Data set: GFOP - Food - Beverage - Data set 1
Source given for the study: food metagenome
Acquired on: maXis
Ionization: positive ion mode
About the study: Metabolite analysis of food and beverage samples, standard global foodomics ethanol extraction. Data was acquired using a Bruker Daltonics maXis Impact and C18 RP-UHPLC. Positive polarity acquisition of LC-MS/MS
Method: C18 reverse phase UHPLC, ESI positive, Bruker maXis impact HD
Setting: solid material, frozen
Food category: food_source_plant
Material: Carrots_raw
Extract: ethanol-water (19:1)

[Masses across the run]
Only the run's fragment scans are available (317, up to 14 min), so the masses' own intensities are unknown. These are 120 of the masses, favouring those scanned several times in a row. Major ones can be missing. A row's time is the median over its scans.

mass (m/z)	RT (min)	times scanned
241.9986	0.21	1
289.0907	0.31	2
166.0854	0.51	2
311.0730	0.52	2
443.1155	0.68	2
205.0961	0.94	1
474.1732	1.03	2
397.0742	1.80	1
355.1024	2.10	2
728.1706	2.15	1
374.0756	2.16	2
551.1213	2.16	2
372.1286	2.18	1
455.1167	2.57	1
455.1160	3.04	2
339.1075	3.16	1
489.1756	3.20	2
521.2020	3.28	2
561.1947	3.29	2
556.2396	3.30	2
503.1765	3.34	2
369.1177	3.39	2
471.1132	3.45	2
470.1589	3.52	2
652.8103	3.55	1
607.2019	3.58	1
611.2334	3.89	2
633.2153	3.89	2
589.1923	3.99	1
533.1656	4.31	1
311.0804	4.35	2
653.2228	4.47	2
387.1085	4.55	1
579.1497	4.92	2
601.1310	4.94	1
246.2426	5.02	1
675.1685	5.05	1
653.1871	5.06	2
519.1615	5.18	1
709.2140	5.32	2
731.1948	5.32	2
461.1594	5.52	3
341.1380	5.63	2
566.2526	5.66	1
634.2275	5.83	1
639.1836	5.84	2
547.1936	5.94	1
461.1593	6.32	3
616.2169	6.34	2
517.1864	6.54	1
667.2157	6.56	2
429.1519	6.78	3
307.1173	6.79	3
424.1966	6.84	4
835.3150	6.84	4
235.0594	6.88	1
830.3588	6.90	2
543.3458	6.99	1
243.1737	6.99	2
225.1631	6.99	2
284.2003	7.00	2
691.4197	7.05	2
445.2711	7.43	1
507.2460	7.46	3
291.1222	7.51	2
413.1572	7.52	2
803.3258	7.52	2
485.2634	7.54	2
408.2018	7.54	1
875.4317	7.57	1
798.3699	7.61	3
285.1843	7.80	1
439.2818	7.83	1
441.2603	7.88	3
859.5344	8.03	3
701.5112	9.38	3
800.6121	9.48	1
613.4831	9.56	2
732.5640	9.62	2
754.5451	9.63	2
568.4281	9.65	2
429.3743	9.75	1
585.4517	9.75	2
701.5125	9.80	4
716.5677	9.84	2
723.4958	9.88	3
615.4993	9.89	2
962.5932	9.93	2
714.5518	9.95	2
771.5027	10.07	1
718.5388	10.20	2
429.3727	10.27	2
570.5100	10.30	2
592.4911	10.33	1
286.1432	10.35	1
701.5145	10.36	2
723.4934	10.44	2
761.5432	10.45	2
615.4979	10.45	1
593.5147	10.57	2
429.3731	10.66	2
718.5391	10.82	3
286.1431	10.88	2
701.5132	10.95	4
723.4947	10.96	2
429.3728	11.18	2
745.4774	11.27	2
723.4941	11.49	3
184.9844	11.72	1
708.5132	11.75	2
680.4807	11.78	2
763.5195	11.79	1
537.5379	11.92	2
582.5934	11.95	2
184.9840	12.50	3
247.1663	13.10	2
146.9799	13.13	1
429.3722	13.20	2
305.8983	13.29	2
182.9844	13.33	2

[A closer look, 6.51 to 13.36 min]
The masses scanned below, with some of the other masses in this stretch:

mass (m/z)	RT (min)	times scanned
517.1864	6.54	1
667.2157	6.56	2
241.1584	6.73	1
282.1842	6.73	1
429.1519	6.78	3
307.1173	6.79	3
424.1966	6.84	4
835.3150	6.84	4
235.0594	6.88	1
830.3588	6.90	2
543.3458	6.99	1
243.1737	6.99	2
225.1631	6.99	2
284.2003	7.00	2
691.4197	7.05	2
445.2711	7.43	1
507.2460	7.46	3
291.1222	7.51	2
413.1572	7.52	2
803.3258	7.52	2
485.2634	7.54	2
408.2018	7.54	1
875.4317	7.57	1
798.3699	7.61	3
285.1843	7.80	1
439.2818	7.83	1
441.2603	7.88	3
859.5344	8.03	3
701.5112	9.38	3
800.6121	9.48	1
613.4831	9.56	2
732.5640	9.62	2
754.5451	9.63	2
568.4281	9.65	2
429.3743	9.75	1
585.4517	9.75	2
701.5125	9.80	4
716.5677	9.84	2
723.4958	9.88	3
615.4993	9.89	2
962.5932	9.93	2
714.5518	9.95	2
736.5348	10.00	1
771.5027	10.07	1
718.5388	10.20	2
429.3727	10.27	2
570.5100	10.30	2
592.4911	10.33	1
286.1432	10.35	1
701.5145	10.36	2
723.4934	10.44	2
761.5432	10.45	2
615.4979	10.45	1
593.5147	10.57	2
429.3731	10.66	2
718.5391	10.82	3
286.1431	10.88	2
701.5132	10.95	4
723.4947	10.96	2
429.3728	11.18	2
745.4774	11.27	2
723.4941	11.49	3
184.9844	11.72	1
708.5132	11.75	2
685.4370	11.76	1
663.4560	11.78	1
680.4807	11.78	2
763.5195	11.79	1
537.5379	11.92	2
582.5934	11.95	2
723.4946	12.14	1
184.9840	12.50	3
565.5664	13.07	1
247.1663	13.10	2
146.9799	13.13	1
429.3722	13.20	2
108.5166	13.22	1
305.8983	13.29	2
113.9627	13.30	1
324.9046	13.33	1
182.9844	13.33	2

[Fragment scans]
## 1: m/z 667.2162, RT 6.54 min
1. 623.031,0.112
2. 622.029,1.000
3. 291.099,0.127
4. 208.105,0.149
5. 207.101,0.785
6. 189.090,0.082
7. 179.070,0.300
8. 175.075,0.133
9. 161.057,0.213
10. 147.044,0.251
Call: Likely formula C36H36O11 ([M+Na]+, ion C36H36NaO11+). (p = 0.82).
Ranked candidates for C36H36O11 [M+Na]+: Quiquesetinerviusin c, CCOC(c1ccc(O)c(OC)c1)C(COC(=O)c1ccc(O)cc1)Oc1ccc(C=CCOC(=O)c2ccc(O)cc2)cc1OC, p=0.45 | not listed, p=0.55

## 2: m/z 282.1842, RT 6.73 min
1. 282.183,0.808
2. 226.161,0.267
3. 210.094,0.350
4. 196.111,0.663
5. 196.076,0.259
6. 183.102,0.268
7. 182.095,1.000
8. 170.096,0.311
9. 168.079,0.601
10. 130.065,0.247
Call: Likely formula C19H23NO ([M+H]+, ion C19H24NO+). (p = 0.85)

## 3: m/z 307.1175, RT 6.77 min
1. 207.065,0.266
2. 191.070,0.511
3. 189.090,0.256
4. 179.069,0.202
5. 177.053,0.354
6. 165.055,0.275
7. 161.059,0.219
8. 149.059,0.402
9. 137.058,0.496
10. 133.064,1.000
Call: Composition C16H19O6+; not identified further. (p = 0.98)

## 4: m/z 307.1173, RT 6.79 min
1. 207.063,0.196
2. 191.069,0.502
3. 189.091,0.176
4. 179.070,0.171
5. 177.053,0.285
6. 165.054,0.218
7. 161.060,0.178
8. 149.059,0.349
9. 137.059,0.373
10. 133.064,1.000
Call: Composition C16H19O6+; not identified further. (p = 0.98)

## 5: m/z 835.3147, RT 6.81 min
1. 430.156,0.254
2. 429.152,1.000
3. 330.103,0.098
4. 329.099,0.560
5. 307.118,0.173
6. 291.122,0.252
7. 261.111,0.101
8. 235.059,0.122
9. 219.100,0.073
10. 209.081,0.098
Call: Tentative composition C42H52NaO16+. (p = 0.74)

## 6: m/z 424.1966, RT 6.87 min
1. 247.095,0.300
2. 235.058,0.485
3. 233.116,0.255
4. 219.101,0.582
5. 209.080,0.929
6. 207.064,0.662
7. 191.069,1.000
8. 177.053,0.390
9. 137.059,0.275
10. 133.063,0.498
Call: Likely formula C21H26O8 ([M+NH4]+, ion C21H30NO8+). This ion alone may not settle the call. (p = 0.88)

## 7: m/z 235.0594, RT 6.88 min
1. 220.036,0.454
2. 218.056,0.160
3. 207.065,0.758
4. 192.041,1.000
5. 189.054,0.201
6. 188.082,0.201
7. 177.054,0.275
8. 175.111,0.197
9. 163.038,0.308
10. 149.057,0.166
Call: Neutral losses: CO to 207.065, CH2O2 to 189.054. Likely formula C12H10O5 ([M+H]+, ion C12H11O5+). (p = 0.82).
Ranked candidates for C12H10O5 [M+H]+: 4-methoxy-7-methyl-[1,3]dioxolo[4,5-h]isochromen-9-one, COc1cc2cc(C)oc(=O)c2c2c1OCO2, p=0.18 | COc1cc(OC)c2c(c1)OC1OC3=C(O3)C21, p=0.11 | 4,6-dimethoxy-1a,7a-dihydronaphtho[2,3-b]oxirene-2,7-dione, COc1cc(OC)c2c(c1)C(=O)C1OC1C2=O, p=0.04 | 3,6-dimethoxy-1a,7a-dihydronaphtho[2,3-b]oxirene-2,7-dione, COc1ccc(OC)c2c1C(=O)C1OC1C2=O, p=0.04 | not listed, p=0.63

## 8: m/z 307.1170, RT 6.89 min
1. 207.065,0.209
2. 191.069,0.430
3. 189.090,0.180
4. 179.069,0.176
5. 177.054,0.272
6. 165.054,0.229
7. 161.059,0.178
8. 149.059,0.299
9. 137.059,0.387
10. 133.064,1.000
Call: Composition C16H19O6+; not identified further. (p = 0.98)

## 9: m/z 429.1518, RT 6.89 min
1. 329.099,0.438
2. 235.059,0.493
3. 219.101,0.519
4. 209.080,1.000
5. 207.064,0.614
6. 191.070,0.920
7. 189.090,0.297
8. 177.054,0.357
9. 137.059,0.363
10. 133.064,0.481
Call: Appears at about the same time as scan 6, and together they fit one molecule, C21H26O8, as [M+NH4]+ there and [M+Na]+ here. Tentatively CC=C(C)C(=O)OC(c1cc(OC)c2c(c1)OCO2)C(C)OC(=O)C1(C)OC1C or a related isomer (C21H26O8, [M+Na]+). (p = 0.51).
Ranked candidates for C21H26O8 [M+Na]+: CC=C(C)C(=O)OC(c1cc(OC)c2c(c1)OCO2)C(C)OC(=O)C1(C)OC1C, p=0.19 | COc1cc(C(OC(=O)C=C(C)C)C(C)OC(=O)C2(C)OC2C)cc2c1OCO2, p=0.14 | not listed, p=0.67

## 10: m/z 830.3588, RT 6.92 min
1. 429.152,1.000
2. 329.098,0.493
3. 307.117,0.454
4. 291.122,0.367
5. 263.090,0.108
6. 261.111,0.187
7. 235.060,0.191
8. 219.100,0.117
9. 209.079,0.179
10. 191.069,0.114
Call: Likely formula C21H26O8 ([2M+NH4]+, ion C42H56NO16+). (p = 0.87) Class: Benzodioxoles. This ion alone may not settle the call.

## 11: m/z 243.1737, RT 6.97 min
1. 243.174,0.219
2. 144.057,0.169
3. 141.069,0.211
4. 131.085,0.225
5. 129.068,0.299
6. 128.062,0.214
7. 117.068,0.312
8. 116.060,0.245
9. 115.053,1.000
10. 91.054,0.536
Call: Composition C17H23O+; not identified further. (p = 1.00).
Ranked candidates for C17H24O2 [M+H-H2O]+: falcarindiol, C=CC(O)C#CC#CC(O)C=CCCCCCCC, p=0.11 | not listed, p=0.89

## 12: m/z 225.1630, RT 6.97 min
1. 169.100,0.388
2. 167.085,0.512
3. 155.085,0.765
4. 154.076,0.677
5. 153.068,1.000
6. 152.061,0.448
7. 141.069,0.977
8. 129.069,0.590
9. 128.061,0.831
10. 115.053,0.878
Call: Composition C17H21+; not identified further. (p = 1.00)

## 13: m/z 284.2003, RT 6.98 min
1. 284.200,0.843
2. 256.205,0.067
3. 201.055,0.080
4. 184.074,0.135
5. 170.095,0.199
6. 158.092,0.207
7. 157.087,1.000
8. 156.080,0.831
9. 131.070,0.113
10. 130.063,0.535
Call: Likely formula C19H25NO ([M+H]+, ion C19H26NO+). (p = 0.93)

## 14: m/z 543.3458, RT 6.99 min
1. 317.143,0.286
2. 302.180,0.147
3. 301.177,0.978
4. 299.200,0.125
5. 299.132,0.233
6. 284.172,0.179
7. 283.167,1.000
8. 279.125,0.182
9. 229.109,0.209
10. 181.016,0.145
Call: Formula: undetermined. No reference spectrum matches.

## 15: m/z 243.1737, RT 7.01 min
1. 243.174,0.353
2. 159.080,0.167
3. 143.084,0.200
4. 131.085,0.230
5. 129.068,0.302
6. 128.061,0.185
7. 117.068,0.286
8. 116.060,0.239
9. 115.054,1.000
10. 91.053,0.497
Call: Composition C17H23O+; not identified further. (p = 1.00).
Ranked candidates for C17H24O2 [M+H-H2O]+: falcarindiol, C=CC(O)C#CC#CC(O)C=CCCCCCCC, p=0.11 | not listed, p=0.89

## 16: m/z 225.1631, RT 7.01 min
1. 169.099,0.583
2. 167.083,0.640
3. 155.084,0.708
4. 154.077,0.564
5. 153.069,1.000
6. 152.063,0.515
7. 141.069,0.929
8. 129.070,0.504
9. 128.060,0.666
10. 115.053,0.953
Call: Composition C17H21+; not identified further. (p = 1.00)

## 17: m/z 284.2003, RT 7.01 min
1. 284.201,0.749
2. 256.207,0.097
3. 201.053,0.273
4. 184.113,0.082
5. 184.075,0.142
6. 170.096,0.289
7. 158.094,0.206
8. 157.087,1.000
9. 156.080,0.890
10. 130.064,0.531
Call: Likely formula C19H25NO ([M+H]+, ion C19H26NO+). (p = 0.92)

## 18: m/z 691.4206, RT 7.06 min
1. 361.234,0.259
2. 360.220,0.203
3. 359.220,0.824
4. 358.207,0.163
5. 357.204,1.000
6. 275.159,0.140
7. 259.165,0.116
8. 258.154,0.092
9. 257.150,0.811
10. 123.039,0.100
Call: Composition C40H60NaO8+; not identified further. (p = 0.91) Class: Prenol lipids.

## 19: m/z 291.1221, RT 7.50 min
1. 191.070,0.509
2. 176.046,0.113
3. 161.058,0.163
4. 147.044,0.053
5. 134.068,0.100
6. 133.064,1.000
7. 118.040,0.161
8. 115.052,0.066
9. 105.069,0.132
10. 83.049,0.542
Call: Composition C16H19O5+; not identified further. (p = 0.97) Class: Benzodioxoles.

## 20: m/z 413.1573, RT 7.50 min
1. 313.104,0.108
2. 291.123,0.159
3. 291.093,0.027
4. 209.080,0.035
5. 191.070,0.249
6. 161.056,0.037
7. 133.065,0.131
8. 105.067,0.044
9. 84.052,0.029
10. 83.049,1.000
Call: Tentatively CC=C(C)C(=O)OC(C)C(OC(=O)C(C)=CC)c1cc(OC)c2c(c1)OCO2 (C21H26O7, [M+Na]+). (p = 0.51). Class: Benzodioxoles.
Ranked candidates for C21H26O7 [M+Na]+: CC=C(C)C(=O)OC(C)C(OC(=O)C(C)=CC)c1cc(OC)c2c(c1)OCO2, p=0.51 | not listed, p=0.49

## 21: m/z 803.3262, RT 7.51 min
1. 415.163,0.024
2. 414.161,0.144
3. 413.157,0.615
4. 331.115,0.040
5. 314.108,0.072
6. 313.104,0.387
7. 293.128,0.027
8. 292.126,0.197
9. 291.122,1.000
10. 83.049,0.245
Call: Appears at about the same time as scan 20, and together they fit one molecule, C21H26O7, as [M+Na]+ there and [2M+Na]+ here. That would make the ion C42H52NaO14+.

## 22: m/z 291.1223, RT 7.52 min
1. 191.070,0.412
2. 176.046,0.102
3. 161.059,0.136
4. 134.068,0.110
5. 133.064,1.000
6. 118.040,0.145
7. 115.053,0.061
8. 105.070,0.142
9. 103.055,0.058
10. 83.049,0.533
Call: Composition C16H19O5+; not identified further. (p = 0.97).
Ranked candidates for C16H18O5 [M+H]+: CC=C(C)C(=O)OCC=Cc1cc(OC)c2c(c1)OCO2 (in silico), p=0.10 | CC=C(C)C(=O)OC(=CC)c1cc(OC)c2c(c1)OCO2 (in silico), p=0.05 | COc1cc(C=CCOC(=O)C=C(C)C)cc2c1OCO2 (in silico), p=0.04 | not listed, p=0.81

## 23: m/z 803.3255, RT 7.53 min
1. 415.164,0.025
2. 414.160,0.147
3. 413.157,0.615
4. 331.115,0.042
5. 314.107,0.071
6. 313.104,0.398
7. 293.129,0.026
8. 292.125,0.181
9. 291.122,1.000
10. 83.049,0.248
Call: Comes out with scan 20, and the two masses fit one molecule, C21H26O7, as [M+Na]+ there and [2M+Na]+ here. That would make the ion C42H52NaO14+.

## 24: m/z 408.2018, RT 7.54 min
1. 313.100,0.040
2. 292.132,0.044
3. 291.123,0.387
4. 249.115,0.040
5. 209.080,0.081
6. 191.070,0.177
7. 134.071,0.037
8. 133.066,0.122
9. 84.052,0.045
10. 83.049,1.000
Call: Appears at about the same time as scan 20, and the two masses fit one molecule, C21H26O7, as [M+Na]+ there and [M+NH4]+ here. So this ion is probably C21H30NO7+.
Ranked candidates for C21H26O7 [M+NH4]+: CC=C(C)C(=O)OC(C)C(OC(=O)C(C)=CC)c1cc(OC)c2c(c1)OCO2, p=0.34 | not listed, p=0.66

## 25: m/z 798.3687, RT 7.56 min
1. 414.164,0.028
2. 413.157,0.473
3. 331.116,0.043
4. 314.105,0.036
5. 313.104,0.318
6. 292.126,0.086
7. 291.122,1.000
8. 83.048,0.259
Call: Likely formula C21H26O7 ([2M+NH4]+, ion C42H56NO14+). This ion alone may not settle the call. (p = 0.92)

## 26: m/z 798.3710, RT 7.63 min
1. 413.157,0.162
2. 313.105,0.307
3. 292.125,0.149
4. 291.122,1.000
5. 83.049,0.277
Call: Tentative composition C42H56NO14+. This ion alone may not settle the call. (p = 0.57)

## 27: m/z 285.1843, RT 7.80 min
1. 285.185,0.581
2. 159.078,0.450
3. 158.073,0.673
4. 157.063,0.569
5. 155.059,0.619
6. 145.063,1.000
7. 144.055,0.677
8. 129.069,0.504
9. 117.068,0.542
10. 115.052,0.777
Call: Composition C19H25O2+; not identified further. (p = 1.00)

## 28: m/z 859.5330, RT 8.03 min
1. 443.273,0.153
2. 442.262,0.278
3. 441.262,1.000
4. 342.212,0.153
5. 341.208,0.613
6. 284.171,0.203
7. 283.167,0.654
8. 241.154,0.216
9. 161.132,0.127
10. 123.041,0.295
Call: Tentative composition C50H76NaO10+. (p = 0.80) Class: Prenol lipids.

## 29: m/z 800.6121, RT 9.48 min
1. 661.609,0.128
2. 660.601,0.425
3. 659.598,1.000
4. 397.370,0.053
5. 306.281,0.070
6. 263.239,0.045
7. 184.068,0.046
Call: Fragments are those of a phosphatidylethanolamine. Mass fits PE 40:2, C45H86NO8P, as [M+H]+.

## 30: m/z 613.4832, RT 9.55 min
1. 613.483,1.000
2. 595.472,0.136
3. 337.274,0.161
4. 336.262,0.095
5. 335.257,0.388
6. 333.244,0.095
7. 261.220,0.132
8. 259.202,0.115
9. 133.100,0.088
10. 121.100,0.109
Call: Likely formula C39H64O5 ([M+H]+, ion C39H65O5+). (p = 0.94) Class: Glycerolipids.

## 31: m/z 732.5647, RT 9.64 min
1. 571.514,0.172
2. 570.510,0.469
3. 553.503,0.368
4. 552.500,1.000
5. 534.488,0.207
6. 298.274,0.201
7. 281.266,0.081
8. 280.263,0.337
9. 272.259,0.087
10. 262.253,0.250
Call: Likely formula C40H77NO10 ([M+H]+, ion C40H78NO10+). (p = 0.99)

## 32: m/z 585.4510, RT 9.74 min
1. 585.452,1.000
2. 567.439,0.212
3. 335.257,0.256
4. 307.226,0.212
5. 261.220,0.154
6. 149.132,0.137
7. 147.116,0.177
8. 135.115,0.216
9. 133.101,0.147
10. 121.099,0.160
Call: Composition C37H61O5+; not identified further. (p = 1.00)

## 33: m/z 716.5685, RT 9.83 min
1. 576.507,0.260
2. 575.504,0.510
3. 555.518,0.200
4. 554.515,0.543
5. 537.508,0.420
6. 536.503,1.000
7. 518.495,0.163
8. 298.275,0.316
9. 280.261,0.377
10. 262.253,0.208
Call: Likely formula C40H77NO9 ([M+H]+, ion C40H78NO9+). (p = 0.98) Class: Fatty Acyls.

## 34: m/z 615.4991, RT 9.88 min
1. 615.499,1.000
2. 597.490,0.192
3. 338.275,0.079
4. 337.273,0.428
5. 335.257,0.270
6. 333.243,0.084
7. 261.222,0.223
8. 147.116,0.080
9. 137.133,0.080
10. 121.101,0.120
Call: Likely formula C39H66O5 ([M+H]+, ion C39H67O5+). (p = 0.96) Class: Glycerolipids.

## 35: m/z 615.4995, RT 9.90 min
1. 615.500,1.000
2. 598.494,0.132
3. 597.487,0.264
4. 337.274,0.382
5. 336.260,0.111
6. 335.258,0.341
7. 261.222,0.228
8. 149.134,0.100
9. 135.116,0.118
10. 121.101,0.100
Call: Likely formula C39H66O5 ([M+H]+, ion C39H67O5+). (p = 0.97) Class: Glycerolipids.

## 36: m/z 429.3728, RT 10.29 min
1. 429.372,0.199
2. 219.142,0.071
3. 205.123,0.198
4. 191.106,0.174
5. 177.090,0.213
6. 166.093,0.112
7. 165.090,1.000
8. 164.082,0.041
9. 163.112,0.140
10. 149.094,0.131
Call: Composition C29H49O2+; not identified further. (p = 0.99). Class: Prenol lipids.
Ranked candidates: Cc1c(C)c2c(c(C)c1O)C=CC(C)(CCCC(C)CCCC(C)CCCC(C)C)O2 as [M+H]+, p=0.12 | Tocopherylquinone, CC1=C(C)C(=O)C(CCC(C)(O)CCCC(C)CCCC(C)CCCC(C)C)=C(C)C1=O as [M+H-H2O]+, p=0.09 | Cc1c(C)c2c(c(C)c1O)CCC(C)(CCCC(C)CCCC(C)CCCC(C)(C)O)O2 as [M+H-H2O]+, p=0.04 | 13-hydroxy-alpha-tocopherol, Cc1c(C)c2c(c(C)c1O)CCC(C)(CCCC(C)CCCC(C)CCCC(C)CO)O2 as [M+H-H2O]+, p=0.03 | not listed, p=0.72

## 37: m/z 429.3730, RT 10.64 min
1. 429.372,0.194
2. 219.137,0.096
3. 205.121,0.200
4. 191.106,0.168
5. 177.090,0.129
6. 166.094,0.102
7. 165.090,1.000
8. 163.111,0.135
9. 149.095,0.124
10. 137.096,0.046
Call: Composition C29H49O2+; not identified further. (p = 0.99). Class: Prenol lipids.
Ranked candidates: Cc1c(C)c2c(c(C)c1O)C=CC(C)(CCCC(C)CCCC(C)CCCC(C)C)O2 as [M+H]+, p=0.12 | Tocopherylquinone, CC1=C(C)C(=O)C(CCC(C)(O)CCCC(C)CCCC(C)CCCC(C)C)=C(C)C1=O as [M+H-H2O]+, p=0.09 | Cc1c(C)c2c(c(C)c1O)CCC(C)(CCCC(C)CCCC(C)CCCC(C)(C)O)O2 as [M+H-H2O]+, p=0.04 | 13-hydroxy-alpha-tocopherol, Cc1c(C)c2c(c(C)c1O)CCC(C)(CCCC(C)CCCC(C)CCCC(C)CO)O2 as [M+H-H2O]+, p=0.03 | not listed, p=0.72

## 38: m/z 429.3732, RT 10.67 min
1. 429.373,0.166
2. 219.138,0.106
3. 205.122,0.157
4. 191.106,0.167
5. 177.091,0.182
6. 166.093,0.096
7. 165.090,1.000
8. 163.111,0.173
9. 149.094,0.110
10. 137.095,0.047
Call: Composition C29H49O2+; not identified further. (p = 0.99) Class: Prenol lipids.

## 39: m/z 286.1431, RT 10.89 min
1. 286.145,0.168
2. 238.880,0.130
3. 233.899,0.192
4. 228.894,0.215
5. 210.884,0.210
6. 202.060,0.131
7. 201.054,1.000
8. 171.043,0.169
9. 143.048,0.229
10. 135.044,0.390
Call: Composition C17H20NO3+; not identified further. (p = 1.00) Class: Benzodioxoles.

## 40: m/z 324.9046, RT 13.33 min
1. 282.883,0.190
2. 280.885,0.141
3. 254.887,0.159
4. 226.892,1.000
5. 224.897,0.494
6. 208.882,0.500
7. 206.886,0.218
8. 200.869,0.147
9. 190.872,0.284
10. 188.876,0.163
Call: Likely inorganic or metal-containing ion. (p = 0.80)

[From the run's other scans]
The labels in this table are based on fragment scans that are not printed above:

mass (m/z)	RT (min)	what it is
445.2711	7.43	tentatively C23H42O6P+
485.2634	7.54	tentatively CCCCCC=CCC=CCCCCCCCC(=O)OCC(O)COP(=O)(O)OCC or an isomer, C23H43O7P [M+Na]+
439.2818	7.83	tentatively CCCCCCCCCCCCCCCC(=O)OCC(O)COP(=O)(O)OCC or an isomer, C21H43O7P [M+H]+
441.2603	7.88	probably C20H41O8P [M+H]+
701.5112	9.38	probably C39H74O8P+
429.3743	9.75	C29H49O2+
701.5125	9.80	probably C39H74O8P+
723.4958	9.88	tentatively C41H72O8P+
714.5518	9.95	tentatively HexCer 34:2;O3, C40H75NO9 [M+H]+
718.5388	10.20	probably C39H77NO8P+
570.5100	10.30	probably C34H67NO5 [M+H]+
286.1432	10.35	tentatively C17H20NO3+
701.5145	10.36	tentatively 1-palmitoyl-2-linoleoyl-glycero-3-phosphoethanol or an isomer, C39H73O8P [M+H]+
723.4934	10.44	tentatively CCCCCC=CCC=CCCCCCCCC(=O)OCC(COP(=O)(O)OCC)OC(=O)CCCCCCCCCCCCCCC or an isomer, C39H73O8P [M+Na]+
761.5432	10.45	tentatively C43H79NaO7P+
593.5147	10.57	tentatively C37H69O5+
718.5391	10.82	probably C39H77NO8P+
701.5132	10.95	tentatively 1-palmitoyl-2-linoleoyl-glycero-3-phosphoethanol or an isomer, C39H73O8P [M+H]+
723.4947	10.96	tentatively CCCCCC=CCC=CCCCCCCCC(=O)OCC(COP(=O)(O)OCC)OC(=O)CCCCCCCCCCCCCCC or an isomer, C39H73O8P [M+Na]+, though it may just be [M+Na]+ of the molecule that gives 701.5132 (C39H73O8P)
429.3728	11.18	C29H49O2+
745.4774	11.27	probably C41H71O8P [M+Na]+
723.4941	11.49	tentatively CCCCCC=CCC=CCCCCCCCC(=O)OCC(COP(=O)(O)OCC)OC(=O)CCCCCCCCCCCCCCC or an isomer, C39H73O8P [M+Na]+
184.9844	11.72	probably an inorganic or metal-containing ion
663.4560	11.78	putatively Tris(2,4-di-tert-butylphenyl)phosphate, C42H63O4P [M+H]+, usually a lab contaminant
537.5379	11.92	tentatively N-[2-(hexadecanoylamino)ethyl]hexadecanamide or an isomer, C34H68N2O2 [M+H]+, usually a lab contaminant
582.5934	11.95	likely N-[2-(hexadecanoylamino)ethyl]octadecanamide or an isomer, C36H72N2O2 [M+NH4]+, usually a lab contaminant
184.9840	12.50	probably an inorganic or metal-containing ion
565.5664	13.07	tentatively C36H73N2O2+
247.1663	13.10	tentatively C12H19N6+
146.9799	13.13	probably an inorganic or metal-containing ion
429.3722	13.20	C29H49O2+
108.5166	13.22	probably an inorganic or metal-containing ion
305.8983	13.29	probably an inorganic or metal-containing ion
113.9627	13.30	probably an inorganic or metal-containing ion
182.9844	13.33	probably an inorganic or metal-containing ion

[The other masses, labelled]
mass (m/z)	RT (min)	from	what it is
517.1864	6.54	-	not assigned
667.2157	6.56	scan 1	probably C36H36O11 [M+Na]+
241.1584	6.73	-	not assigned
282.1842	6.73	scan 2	probably C19H23NO [M+H]+
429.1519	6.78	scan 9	tentatively CC=C(C)C(=O)OC(c1cc(OC)c2c(c1)OCO2)C(C)OC(=O)C1(C)OC1C or an isomer, C21H26O8 [M+Na]+
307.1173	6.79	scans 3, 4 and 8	C16H19O6+
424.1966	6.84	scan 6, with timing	probably [M+NH4]+ of the molecule that gives 429.1519 (C21H26O8)
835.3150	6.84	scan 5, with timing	probably [2M+Na]+ of the molecule that gives 429.1519 (C21H26O8)
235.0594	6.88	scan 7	probably C12H10O5 [M+H]+
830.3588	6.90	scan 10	probably C21H26O8 [2M+NH4]+
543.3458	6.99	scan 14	not assigned
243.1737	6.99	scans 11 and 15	C17H23O+
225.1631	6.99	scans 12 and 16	C17H21+
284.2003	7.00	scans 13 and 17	probably C19H25NO [M+H]+
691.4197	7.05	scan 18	C40H60NaO8+
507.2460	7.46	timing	probably [M+2Na-H]+ of the molecule that gives 485.2634 (tentatively CCCCCC=CCC=CCCCCCCCC(=O)OCC(O)COP(=O)(O)OCC or an isomer)
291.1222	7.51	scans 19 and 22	C16H19O5+
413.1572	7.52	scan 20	tentatively CC=C(C)C(=O)OC(C)C(OC(=O)C(C)=CC)c1cc(OC)c2c(c1)OCO2, C21H26O7 [M+Na]+
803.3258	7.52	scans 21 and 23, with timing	probably [2M+Na]+ of the molecule that gives 413.1572 (C21H26O7)
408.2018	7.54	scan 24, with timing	probably [M+NH4]+ of the molecule that gives 413.1572 (C21H26O7)
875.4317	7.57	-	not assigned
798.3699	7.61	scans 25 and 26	probably C21H26O7 [2M+NH4]+
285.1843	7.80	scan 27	C19H25O2+
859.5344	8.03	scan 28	tentatively C50H76NaO10+
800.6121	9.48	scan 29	PE 40:2, C45H86NO8P [M+H]+
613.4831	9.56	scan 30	probably C39H64O5 [M+H]+
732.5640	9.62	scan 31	probably C40H77NO10 [M+H]+
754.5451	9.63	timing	probably [M+Na]+ of the molecule that gives 732.5640 (C40H77NO10)
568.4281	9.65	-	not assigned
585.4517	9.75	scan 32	C37H61O5+
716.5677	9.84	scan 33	probably C40H77NO9 [M+H]+
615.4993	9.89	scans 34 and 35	probably C39H66O5 [M+H]+
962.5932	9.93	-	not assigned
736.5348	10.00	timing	probably [M+Na]+ of the molecule that gives 714.5518 (tentatively HexCer 34:2;O3)
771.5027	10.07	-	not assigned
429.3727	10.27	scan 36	C29H49O2+
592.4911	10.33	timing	probably [M+Na]+ of the molecule that gives 570.5100 (C34H67NO5)
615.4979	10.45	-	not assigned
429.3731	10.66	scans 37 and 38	C29H49O2+
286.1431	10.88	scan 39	C17H20NO3+
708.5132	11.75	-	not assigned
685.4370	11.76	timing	probably [M+Na]+ of the molecule that gives 663.4560 (putatively Tris(2,4-di-tert-butylphenyl)phosphate), usually a lab contaminant
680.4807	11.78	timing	probably [M+NH4]+ of the molecule that gives 663.4560 (putatively Tris(2,4-di-tert-butylphenyl)phosphate), usually a lab contaminant
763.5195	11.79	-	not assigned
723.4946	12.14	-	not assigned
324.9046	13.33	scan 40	probably an inorganic or metal-containing ion

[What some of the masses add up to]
- At 6.78 min, 3 masses probably come from one molecule, tentatively CC=C(C)C(=O)OC(c1cc(OC)c2c(c1)OCO2)C(C)OC(=O)C1(C)OC1C or an isomer (C21H26O8): 429.1519 [M+Na]+, 424.1966 [M+NH4]+ and 835.3150 [2M+Na]+.
- At 7.52 min, 3 masses probably come from one molecule, tentatively CC=C(C)C(=O)OC(C)C(OC(=O)C(C)=CC)c1cc(OC)c2c(c1)OCO2 (C21H26O7): 413.1572 [M+Na]+, 408.2018 [M+NH4]+ and 803.3258 [2M+Na]+.
- At 7.54 min, 2 masses probably come from one molecule, tentatively CCCCCC=CCC=CCCCCCCCC(=O)OCC(O)COP(=O)(O)OCC or an isomer (C23H43O7P): 485.2634 [M+Na]+ and 507.2460 [M+2Na-H]+.
- At 9.62 min, 2 masses probably come from one molecule, C40H77NO10: 732.5640 [M+H]+ and 754.5451 [M+Na]+.
- At 9.95 min, 2 masses probably come from one molecule, tentatively HexCer 34:2;O3 (C40H75NO9): 714.5518 [M+H]+ and 736.5348 [M+Na]+.
- At 10.30 min, 2 masses probably come from one molecule, C34H67NO5: 570.5100 [M+H]+ and 592.4911 [M+Na]+.
- At 11.78 min, 3 masses probably come from one molecule, putatively Tris(2,4-di-tert-butylphenyl)phosphate (C42H63O4P), usually a lab contaminant: 663.4560 [M+H]+, 685.4370 [M+Na]+ and 680.4807 [M+NH4]+.